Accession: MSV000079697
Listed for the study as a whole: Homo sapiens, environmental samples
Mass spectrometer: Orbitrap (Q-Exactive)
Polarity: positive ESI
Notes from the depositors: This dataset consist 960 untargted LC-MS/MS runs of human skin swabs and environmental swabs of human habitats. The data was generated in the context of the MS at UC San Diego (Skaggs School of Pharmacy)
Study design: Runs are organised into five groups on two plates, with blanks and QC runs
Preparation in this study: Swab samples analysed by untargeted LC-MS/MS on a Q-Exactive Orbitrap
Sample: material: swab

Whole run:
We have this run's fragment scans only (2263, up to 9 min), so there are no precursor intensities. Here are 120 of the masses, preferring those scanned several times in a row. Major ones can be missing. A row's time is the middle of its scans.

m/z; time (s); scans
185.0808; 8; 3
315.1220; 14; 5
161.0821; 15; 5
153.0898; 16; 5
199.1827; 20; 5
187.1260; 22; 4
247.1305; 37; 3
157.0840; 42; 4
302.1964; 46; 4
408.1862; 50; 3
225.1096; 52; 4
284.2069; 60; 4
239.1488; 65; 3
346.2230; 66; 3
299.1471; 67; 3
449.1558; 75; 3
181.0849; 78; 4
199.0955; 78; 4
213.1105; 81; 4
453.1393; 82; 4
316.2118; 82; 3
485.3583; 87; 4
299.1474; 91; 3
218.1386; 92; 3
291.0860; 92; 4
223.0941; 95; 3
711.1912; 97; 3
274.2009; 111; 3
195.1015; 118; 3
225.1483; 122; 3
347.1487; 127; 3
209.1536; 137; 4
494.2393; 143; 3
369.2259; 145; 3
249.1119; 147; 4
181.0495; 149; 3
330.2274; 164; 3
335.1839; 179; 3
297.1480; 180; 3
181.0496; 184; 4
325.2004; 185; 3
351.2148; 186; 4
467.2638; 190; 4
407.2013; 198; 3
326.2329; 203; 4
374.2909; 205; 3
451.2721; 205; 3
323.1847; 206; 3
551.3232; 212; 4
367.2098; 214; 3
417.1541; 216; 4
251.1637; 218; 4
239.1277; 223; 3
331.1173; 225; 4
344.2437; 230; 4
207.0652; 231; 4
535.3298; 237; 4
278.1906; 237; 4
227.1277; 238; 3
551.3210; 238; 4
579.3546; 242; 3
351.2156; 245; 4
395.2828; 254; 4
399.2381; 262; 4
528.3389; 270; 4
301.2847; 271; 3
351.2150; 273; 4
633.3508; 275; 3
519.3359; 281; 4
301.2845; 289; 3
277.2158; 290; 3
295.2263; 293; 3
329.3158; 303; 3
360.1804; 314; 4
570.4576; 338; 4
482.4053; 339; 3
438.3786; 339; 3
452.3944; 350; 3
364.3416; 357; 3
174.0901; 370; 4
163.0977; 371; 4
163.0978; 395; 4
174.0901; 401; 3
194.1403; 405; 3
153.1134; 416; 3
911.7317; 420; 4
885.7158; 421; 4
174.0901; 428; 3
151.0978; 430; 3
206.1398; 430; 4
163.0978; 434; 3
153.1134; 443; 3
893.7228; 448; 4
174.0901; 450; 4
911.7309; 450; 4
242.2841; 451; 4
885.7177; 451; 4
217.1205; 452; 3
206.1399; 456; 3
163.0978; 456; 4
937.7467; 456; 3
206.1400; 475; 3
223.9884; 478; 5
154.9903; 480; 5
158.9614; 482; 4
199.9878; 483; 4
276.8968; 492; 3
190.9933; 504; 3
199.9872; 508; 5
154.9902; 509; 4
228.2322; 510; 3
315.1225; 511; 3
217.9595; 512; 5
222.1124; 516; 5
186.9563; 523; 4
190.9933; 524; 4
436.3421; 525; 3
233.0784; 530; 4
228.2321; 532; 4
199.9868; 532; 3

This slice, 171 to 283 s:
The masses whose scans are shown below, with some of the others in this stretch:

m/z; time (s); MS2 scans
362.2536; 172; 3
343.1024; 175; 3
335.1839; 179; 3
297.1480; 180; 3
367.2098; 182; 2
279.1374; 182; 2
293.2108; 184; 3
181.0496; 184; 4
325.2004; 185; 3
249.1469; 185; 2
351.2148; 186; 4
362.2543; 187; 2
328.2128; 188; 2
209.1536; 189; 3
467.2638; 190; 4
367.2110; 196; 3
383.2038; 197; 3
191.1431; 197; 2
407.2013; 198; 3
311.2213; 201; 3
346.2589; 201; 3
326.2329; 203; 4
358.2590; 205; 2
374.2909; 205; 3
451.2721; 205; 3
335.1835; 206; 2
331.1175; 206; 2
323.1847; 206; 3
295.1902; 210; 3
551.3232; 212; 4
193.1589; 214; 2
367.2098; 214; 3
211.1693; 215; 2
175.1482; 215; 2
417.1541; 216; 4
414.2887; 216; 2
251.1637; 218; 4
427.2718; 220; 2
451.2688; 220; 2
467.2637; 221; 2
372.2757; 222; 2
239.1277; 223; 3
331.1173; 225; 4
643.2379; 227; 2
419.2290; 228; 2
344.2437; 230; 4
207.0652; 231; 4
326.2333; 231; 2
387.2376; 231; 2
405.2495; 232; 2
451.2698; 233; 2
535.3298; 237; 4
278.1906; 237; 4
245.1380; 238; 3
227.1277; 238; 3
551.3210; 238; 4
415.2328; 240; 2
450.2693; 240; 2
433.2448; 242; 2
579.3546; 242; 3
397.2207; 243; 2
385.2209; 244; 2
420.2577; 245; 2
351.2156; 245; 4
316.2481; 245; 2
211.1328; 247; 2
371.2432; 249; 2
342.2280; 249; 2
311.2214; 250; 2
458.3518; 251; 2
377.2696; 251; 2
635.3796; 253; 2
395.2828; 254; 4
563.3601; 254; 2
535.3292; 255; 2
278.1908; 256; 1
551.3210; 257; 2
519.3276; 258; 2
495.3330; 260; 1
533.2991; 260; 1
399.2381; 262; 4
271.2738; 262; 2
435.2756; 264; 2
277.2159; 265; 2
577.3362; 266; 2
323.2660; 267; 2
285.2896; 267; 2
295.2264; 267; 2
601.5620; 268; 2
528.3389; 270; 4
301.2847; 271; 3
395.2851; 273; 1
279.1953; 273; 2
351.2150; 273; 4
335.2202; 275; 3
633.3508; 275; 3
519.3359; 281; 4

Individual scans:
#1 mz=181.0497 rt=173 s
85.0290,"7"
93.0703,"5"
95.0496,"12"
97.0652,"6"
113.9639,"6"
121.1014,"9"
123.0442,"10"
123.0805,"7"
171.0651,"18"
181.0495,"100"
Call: Ion formula C9H9O4+; adduct and structure open. May be an in-source fragment.

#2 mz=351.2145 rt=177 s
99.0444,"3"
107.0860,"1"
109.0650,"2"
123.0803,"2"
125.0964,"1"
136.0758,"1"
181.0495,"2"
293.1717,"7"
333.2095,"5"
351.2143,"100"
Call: C18H32NaO5+; most likely C18H32O5 as [M+Na]+. No structure assigned. This scan alone may not settle the call.
Assigned peaks: 351.2143 = C18H32NaO5+ (precursor) | 293.1717 = C15H26NaO4+ (C3H6O lost) | 109.0650 = C7H9O+ | 107.0860 = C8H11+ | 99.0444 = C5H7O2+

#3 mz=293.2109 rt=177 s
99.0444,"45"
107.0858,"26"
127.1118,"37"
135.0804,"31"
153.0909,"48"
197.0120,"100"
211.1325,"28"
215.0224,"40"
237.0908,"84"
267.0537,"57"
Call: C18H29O3+; most likely C18H28O3 as [M+H]+. No structure assigned.
Assigned peaks: 211.1325 = C12H19O3+ (C6H10 lost) | 153.0909 = C9H13O2+ (C9H16O lost) | 127.1118 = C8H15O+ (C10H14O2 lost) | 107.0858 = C8H11+ (C10H18O3 lost) | 99.0444 = C5H7O2+ (C13H22O lost)

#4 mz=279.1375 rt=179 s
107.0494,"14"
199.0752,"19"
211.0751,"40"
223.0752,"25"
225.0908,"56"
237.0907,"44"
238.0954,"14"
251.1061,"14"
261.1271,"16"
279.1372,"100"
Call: C19H19O2+; most likely C19H18O2 as [M+H]+. No structure assigned.
Candidates for C19H18O2 [M+H]+, with the chance of each: Oc1ccc2cc1-c1cc(ccc1O)CCC=CC=CC2 21% | Oc1ccc2cc1Oc1ccc(cc1)CCC=CC=CC2 8% | something else 71%
Assigned peaks: 279.1372 = C19H19O2+ (precursor) | 261.1271 = C19H17O+ (H2O lost) | 251.1061 = C17H15O2+ (C2H4 lost) | 237.0907 = C16H13O2+ (C3H6 lost) | 225.0908 = C15H13O2+ (C4H6 lost) | 223.0752 = C15H11O2+ (C4H8 lost) | 211.0751 = C14H11O2+ (C5H8 lost) | 199.0752 = C13H11O2+ (C6H8 lost) | 107.0494 = C7H7O+ (C12H12O lost)

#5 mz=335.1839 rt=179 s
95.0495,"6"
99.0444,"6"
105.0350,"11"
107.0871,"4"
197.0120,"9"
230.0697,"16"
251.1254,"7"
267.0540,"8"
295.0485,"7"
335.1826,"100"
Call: Tentative composition C17H28NaO5+. This scan alone may not settle the call.

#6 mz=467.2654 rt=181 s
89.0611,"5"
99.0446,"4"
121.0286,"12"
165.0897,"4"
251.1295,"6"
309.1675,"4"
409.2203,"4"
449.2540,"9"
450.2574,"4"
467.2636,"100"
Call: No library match. Formula: undetermined. Mass differences fit H2O to 449.2540. Small ions: 99.0446 C5H7O2+.

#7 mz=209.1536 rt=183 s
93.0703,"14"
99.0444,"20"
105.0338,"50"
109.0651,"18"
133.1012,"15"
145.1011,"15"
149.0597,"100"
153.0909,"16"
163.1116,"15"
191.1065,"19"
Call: C13H21O2+; most likely C13H20O2 as [M+H]+. No structure assigned.
Candidates for C13H20O2 [M+H]+, with the chance of each: CC(=O)C=CC12OC1(C)CCCC2(C)C 14% | hydroxy-beta-ionone, CC(=O)C=CC1=C(C)CC(O)CC1(C)C 5% | something else 81%
Assigned peaks: 163.1116 = C11H15O+ (C2H6O lost) | 153.0909 = C9H13O2+ (C4H8 lost) | 145.1011 = C11H13+ | 133.1012 = C10H13+ (C3H8O2 lost) | 109.0651 = C7H9O+ (C6H12O lost) | 105.0338 = C7H5O+ | 99.0444 = C5H7O2+ (C8H14 lost) | 93.0703 = C7H9+ (C6H12O2 lost)

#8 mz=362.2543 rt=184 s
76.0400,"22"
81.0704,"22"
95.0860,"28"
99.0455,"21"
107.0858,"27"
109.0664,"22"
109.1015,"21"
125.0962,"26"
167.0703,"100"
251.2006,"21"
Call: Ion formula C18H36NO6+; adduct and structure open. This scan alone may not settle the call.
Assigned peaks: 251.2006 = C16H27O2+ | 167.0703 = C9H11O3+ | 109.1015 = C8H13+ | 107.0858 = C8H11+ | 95.0860 = C7H11+ | 81.0704 = C6H9+

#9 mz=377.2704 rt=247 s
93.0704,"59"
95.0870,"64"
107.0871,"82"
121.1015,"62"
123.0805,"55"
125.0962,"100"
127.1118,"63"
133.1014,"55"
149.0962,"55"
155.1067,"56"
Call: Tentative composition C23H37O4+. This scan alone may not settle the call.
Assigned peaks: 155.1067 = C9H15O2+ | 149.0962 = C10H13O+ | 133.1014 = C10H13+ | 127.1118 = C8H15O+ | 121.1015 = C9H13+ | 93.0704 = C7H9+

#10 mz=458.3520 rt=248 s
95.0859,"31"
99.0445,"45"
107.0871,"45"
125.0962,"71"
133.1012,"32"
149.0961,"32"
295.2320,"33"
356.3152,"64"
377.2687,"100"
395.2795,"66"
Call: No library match. Formula: undetermined. Small ions: 149.0961 C10H13O+, 133.1012 C10H13+, 99.0445 C5H7O2+, 95.0859 C7H11+.

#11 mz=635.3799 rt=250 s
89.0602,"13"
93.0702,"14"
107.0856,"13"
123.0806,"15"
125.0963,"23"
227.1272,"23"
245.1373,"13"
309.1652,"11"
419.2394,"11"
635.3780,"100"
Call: Tentative composition C35H55O10+. This scan alone may not settle the call.
Assigned peaks: 635.3780 = C35H55O10+ (precursor) | 309.1652 = C24H21+ | 227.1272 = C12H19O4+ | 107.0856 = C8H11+ | 93.0702 = C7H9+

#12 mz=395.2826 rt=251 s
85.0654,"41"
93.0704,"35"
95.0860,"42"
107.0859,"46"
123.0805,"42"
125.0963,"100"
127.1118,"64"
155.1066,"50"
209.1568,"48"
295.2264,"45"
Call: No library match. Ranked ion formulas (unconfirmed): C20H43O5S+, score 0.15. Small ions: 155.1066 C9H15O2+, 127.1118 C8H15O+, 107.0859 C8H11+, 95.0860 C7H11+, 93.0704 C7H9+, 85.0654 C5H9O+.

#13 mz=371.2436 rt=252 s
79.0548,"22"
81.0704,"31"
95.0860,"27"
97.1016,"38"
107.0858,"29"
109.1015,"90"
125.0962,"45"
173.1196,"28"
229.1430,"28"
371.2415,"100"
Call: Tentative composition C20H35O6+. This scan alone may not settle the call.
Assigned peaks: 371.2415 = C20H35O6+ (precursor) | 229.1430 = C12H21O4+ (C8H14O2 lost) | 109.1015 = C8H13+ | 107.0858 = C8H11+ | 97.1016 = C7H13+ | 95.0860 = C7H11+ | 81.0704 = C6H9+ | 79.0548 = C6H7+

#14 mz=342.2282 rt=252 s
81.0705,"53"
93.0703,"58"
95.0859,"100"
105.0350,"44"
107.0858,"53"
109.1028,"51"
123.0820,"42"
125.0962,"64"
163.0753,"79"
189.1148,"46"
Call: Tentative composition C18H32NO5+.
Assigned peaks: 163.0753 = C10H11O2+ | 107.0858 = C8H11+ | 95.0859 = C7H11+ | 93.0703 = C7H9+ | 81.0705 = C6H9+

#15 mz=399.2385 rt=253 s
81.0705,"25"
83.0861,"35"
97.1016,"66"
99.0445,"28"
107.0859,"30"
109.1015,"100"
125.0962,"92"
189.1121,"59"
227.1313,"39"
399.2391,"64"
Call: C21H35O7+; most likely C21H34O7 as [M+H]+. No structure assigned.
Assigned peaks: 399.2391 = C21H35O7+ (precursor) | 189.1121 = C9H17O4+ | 109.1015 = C8H13+ | 107.0859 = C8H11+ | 99.0445 = C5H7O2+ | 97.1016 = C7H13+ | 83.0861 = C6H11+ | 81.0705 = C6H9+

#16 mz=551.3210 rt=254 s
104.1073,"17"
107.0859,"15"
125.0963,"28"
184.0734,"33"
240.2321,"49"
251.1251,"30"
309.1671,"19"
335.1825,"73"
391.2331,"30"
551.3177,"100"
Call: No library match. Formula: undetermined. Small ions: 107.0859 C8H11+, 104.1073 C5H14NO+. Often a marker: 104.1073 (choline); isomers are possible.

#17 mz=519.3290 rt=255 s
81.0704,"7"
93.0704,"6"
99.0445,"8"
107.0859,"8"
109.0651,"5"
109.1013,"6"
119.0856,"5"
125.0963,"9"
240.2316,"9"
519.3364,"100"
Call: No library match. Formula: undetermined. Small ions: 119.0856 C9H11+, 109.1013 C8H13+, 109.0651 C7H9O+, 107.0859 C8H11+, 99.0445 C5H7O2+, 93.0704 C7H9+, 81.0704 C6H9+.

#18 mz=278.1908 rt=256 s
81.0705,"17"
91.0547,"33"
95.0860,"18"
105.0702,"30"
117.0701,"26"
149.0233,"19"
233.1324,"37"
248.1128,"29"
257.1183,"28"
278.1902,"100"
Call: Ion formula C20H24N+; adduct and structure open.

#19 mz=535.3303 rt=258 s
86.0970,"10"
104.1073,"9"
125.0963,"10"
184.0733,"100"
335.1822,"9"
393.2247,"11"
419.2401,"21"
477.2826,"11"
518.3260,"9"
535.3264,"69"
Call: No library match. Formula: undetermined. Small ions: 104.1073 C5H14NO+, 86.0970 C5H12N+.

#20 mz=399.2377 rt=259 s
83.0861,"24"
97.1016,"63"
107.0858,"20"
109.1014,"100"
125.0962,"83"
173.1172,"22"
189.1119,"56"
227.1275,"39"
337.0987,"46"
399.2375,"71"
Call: C21H35O7+; most likely C21H34O7 as [M+H]+. No structure assigned.
Assigned peaks: 399.2375 = C21H35O7+ (precursor) | 227.1275 = C12H19O4+ (C9H16O3 lost) | 189.1119 = C9H17O4+ | 173.1172 = C9H17O3+ | 109.1014 = C8H13+ | 107.0858 = C8H11+ | 97.1016 = C7H13+ | 83.0861 = C6H11+

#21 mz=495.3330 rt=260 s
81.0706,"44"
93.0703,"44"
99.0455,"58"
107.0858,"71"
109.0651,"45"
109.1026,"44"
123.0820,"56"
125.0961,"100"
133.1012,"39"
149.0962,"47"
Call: Ion formula C28H47O7+; adduct and structure open.

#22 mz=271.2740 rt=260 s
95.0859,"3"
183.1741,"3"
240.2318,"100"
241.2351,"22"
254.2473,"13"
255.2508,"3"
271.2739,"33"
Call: [M+H]+ of C16H34N2O; a weak lead is N-[3-(methylamino)propyl]dodecanamide, CCCCCCCCCCCC(=O)NCCCNC or something close to it.
Assigned peaks: 271.2739 = C16H35N2O+ (precursor) | 254.2473 = C16H32NO+ (NH3 lost) | 240.2318 = C15H30NO+ (CH5N lost)

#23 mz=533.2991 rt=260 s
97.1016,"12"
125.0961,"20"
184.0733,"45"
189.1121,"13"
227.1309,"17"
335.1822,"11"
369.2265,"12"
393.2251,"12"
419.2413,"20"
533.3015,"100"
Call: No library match. Formula: undetermined. Small ions: 97.1016 C7H13+.

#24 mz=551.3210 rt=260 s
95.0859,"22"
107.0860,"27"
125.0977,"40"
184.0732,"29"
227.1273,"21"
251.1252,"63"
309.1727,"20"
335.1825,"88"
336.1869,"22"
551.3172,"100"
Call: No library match. Formula: undetermined. Small ions: 107.0860 C8H11+, 95.0859 C7H11+.

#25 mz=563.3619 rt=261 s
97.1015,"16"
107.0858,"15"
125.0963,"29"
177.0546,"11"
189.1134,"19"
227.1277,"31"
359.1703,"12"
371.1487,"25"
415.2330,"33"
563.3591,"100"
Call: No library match. Formula: undetermined. Small ions: 107.0858 C8H11+, 97.1015 C7H13+.

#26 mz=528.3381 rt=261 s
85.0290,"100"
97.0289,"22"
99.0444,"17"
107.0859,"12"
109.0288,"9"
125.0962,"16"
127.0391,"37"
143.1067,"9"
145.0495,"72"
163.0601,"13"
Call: C24H50NO11+; most likely C24H46O11 as [M+NH4]+. No structure assigned.
Candidates for C24H46O11 [M+NH4]+, with the chance of each: CCCCCCCCCCCCOC1OC(COC2OC(CO)C(O)C(O)C2O)C(O)C(O)C1O 6% | CCCCCCCCCCCCOC1OC(CO)C(OC2OC(CO)C(O)C(O)C2O)C(O)C1O 4% | something else 90%
Assigned peaks: 163.0601 = C6H11O5+ | 145.0495 = C6H9O4+ | 143.1067 = C8H15O2+ | 127.0391 = C6H7O3+ | 109.0288 = C6H5O2+ | 107.0859 = C8H11+ | 99.0444 = C5H7O2+ | 97.0289 = C5H5O2+ | 85.0290 = C4H5O2+

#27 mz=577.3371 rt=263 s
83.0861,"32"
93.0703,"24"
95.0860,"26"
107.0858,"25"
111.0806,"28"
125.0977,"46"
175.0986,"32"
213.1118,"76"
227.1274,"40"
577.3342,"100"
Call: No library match. Formula: undetermined. Small ions: 111.0806 C7H11O+, 107.0858 C8H11+, 95.0860 C7H11+, 93.0703 C7H9+, 83.0861 C6H11+.

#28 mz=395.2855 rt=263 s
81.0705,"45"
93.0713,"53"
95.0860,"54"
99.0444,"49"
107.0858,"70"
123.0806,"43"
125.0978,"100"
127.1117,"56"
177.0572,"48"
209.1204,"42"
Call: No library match. Formula: undetermined. Small ions: 127.1117 C8H15O+, 107.0858 C8H11+, 99.0444 C5H7O2+, 95.0860 C7H11+, 81.0705 C6H9+.

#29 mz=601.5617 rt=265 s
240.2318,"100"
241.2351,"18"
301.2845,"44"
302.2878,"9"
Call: Tentative composition C34H73N4O4+.
Assigned peaks: 301.2845 = C17H37N2O2+ | 240.2318 = C15H30NO+

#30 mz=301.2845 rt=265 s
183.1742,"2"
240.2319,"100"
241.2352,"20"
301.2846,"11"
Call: [M+H]+ of C17H36N2O2; probably lauramidopropyl dimethylamine oxide, CCCCCCCCCCCC(=O)NCCC[N+](C)(C)[O-] or a near isomer. Likely class: Fatty Acyls.
Assigned peaks: 301.2846 = C17H37N2O2+ (precursor) | 240.2319 = C15H30NO+ (C2H7NO lost)

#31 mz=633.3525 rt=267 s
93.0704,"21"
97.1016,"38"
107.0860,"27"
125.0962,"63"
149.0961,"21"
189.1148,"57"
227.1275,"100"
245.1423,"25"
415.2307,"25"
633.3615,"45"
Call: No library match. Ranked ion formulas (unconfirmed): C37H49N2O7+, score 0.11. Small ions: 149.0961 C10H13O+, 107.0860 C8H11+, 97.1016 C7H13+, 93.0704 C7H9+.

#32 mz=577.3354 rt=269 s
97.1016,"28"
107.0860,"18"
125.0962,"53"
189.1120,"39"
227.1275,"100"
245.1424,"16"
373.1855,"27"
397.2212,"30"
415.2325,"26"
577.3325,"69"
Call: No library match. Ranked ion formulas (unconfirmed): C30H50NaO9+, score 0.10. Small ions: 107.0860 C8H11+, 97.1016 C7H13+.

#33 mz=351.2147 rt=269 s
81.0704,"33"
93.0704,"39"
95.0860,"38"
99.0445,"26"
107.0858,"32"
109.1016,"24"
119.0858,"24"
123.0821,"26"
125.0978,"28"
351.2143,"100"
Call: Tentative composition C18H32NaO5+.

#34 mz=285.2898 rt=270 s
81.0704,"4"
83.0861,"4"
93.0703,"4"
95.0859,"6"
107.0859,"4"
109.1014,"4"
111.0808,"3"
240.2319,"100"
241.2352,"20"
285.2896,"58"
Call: [M+H]+ of C17H36N2O; probably N-[3-(Dimethylamino)propyl]dodecanamide, CCCCCCCCCCCC(=O)NCCCN(C)C or a near isomer. Likely class: Fatty Acyls.
Assigned peaks: 285.2896 = C17H37N2O+ (precursor) | 240.2319 = C15H30NO+ (C2H7N lost) | 95.0859 = C7H11+

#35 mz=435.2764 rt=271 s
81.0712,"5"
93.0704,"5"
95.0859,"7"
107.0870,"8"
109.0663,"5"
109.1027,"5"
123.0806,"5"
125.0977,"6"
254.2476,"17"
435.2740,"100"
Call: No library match. Formula: undetermined. Small ions: 95.0859 C7H11+, 93.0704 C7H9+.

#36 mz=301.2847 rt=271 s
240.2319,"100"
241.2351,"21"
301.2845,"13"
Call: [M+H]+ of C17H36N2O2; probably lauramidopropyl dimethylamine oxide, CCCCCCCCCCCC(=O)NCCC[N+](C)(C)[O-] or a near isomer. Likely class: Fatty Acyls.
Assigned peaks: 301.2845 = C17H37N2O2+ (precursor) | 240.2319 = C15H30NO+ (C2H7NO lost)

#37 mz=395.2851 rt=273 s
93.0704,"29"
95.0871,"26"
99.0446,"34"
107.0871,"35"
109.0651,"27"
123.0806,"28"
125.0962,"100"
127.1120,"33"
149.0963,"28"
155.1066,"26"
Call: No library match. Formula: undetermined. Small ions: 155.1066 C9H15O2+, 149.0963 C10H13O+, 127.1120 C8H15O+, 109.0651 C7H9O+, 99.0446 C5H7O2+, 93.0704 C7H9+.

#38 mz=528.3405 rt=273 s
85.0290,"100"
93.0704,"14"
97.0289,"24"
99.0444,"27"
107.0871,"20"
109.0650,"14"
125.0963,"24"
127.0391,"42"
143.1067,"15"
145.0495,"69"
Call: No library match. Formula: undetermined. Small ions: 143.1067 C8H15O2+, 127.0391 C6H7O3+, 109.0650 C7H9O+, 99.0444 C5H7O2+, 97.0289 C5H5O2+, 93.0704 C7H9+, 85.0290 C4H5O2+.

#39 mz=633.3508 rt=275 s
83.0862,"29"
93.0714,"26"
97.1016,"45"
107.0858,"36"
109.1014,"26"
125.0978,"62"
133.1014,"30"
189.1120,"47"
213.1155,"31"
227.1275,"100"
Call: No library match. Formula: undetermined. Small ions: 133.1014 C10H13+, 109.1014 C8H13+, 107.0858 C8H11+, 97.1016 C7H13+, 83.0862 C6H11+.

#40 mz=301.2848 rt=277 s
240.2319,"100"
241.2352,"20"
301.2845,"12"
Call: [M+H]+ of C17H36N2O2; probably lauramidopropyl dimethylamine oxide, CCCCCCCCCCCC(=O)NCCC[N+](C)(C)[O-] or a near isomer. Likely class: Fatty Acyls.
Assigned peaks: 301.2845 = C17H37N2O2+ (precursor) | 240.2319 = C15H30NO+ (C2H7NO lost)

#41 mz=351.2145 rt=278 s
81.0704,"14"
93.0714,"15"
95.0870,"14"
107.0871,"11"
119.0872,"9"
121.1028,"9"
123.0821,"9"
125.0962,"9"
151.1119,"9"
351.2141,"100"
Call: Tentative composition C18H32NaO5+.

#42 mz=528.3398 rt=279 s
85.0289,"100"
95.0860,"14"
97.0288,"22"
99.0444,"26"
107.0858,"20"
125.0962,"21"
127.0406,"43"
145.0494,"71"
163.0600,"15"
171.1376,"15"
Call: Tentative composition C24H50NO11+. This scan alone may not settle the call.
Assigned peaks: 171.1376 = C10H19O2+ | 163.0600 = C6H11O5+ | 145.0494 = C6H9O4+ | 107.0858 = C8H11+ | 99.0444 = C5H7O2+ | 97.0288 = C5H5O2+ | 95.0860 = C7H11+ | 85.0289 = C4H5O2+

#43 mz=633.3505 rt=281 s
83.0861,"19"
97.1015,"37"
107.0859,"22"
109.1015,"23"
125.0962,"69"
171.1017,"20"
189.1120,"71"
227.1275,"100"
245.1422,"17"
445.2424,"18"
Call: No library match. Formula: undetermined. Small ions: 171.1017 C9H15O3+, 109.1015 C8H13+, 107.0859 C8H11+, 97.1015 C7H13+, 83.0861 C6H11+.

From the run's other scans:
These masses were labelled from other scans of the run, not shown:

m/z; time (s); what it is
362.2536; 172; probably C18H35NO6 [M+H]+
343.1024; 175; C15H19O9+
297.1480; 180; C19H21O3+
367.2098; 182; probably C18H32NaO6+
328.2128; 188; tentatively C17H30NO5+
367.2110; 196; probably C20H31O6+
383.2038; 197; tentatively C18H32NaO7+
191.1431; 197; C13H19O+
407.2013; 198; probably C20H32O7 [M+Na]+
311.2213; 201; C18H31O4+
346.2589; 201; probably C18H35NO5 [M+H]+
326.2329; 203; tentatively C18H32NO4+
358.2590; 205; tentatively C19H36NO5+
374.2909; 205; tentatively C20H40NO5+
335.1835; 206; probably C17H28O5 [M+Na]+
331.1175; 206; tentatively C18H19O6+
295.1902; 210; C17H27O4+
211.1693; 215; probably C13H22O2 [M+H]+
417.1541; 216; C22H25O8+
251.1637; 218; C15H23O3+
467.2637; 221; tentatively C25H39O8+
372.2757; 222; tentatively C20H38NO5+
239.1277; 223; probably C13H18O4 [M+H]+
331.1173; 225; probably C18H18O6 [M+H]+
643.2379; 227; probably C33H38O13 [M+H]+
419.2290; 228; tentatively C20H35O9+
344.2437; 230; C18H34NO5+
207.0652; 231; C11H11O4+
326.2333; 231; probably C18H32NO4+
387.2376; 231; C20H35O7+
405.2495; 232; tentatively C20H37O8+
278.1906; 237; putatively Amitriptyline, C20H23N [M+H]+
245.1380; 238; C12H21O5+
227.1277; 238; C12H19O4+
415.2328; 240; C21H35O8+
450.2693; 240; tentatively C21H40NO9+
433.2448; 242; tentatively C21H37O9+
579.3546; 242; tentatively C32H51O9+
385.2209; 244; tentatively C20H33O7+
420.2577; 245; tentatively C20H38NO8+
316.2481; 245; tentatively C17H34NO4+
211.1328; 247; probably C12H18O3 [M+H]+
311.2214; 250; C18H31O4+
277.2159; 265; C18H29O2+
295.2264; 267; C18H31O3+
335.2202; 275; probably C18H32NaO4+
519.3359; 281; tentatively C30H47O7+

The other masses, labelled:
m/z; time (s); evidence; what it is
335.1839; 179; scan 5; tentatively C17H28NaO5+
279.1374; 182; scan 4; probably C19H18O2 [M+H]+
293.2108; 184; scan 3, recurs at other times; probably C18H28O3 [M+H]+ (perhaps background, or a peak's tail)
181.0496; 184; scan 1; probably C9H9O4+
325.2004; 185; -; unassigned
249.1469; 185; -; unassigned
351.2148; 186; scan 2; probably C18H32O5 [M+Na]+
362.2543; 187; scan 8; probably C18H36NO6+
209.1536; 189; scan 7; probably C13H20O2 [M+H]+
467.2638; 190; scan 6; unassigned
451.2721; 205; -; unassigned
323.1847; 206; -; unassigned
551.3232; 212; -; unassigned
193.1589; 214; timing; probably [M+H-H2O]+ of the molecule that gives 211.1693 (C13H22O2)
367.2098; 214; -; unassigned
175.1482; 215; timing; probably [M+H-2H2O]+ of the molecule that gives 211.1693 (C13H22O2)
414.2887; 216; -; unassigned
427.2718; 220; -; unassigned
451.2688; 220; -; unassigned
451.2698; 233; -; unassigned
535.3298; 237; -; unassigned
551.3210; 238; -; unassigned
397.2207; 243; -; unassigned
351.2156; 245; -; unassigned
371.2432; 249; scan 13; tentatively C20H35O6+
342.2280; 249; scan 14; tentatively C18H32NO5+
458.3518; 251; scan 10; unassigned
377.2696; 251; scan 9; tentatively C23H37O4+
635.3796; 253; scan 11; tentatively C35H55O10+
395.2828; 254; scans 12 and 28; unassigned
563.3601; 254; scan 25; unassigned
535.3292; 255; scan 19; unassigned
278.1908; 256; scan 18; probably C20H24N+
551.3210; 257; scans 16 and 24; unassigned
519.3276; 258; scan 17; unassigned
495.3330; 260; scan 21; probably C28H47O7+
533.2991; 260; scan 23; unassigned
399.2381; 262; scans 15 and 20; probably C21H34O7 [M+H]+
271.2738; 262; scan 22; tentatively N-[3-(methylamino)propyl]dodecanamide or an isomer, C16H34N2O [M+H]+, usually a lab contaminant
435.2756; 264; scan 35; unassigned
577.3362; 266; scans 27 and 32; unassigned
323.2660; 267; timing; probably [M+Na]+ of the molecule that gives 301.2847 (likely lauramidopropyl dimethylamine oxide or an isomer), usually a lab contaminant
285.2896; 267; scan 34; likely N-[3-(Dimethylamino)propyl]dodecanamide or an isomer, C17H36N2O [M+H]+, usually a lab contaminant
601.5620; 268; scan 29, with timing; probably [2M+H]+ of the molecule that gives 301.2847 (likely lauramidopropyl dimethylamine oxide or an isomer), usually a lab contaminant
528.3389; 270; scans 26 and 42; probably C24H46O11 [M+NH4]+
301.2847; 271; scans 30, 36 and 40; likely lauramidopropyl dimethylamine oxide or an isomer, C17H36N2O2 [M+H]+, usually a lab contaminant
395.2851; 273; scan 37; unassigned
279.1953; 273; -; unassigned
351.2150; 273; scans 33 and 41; tentatively C18H32NaO5+
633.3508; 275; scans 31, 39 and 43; unassigned

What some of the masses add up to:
- At 215 s, 3 masses probably come from one molecule, C13H22O2: 211.1693 [M+H]+, 193.1589 [M+H-H2O]+ and 175.1482 [M+H-2H2O]+.
- At 271 s, 3 masses probably come from one molecule, likely lauramidopropyl dimethylamine oxide or an isomer (C17H36N2O2), usually a lab contaminant: 301.2847 [M+H]+, 323.2660 [M+Na]+ and 601.5620 [2M+H]+.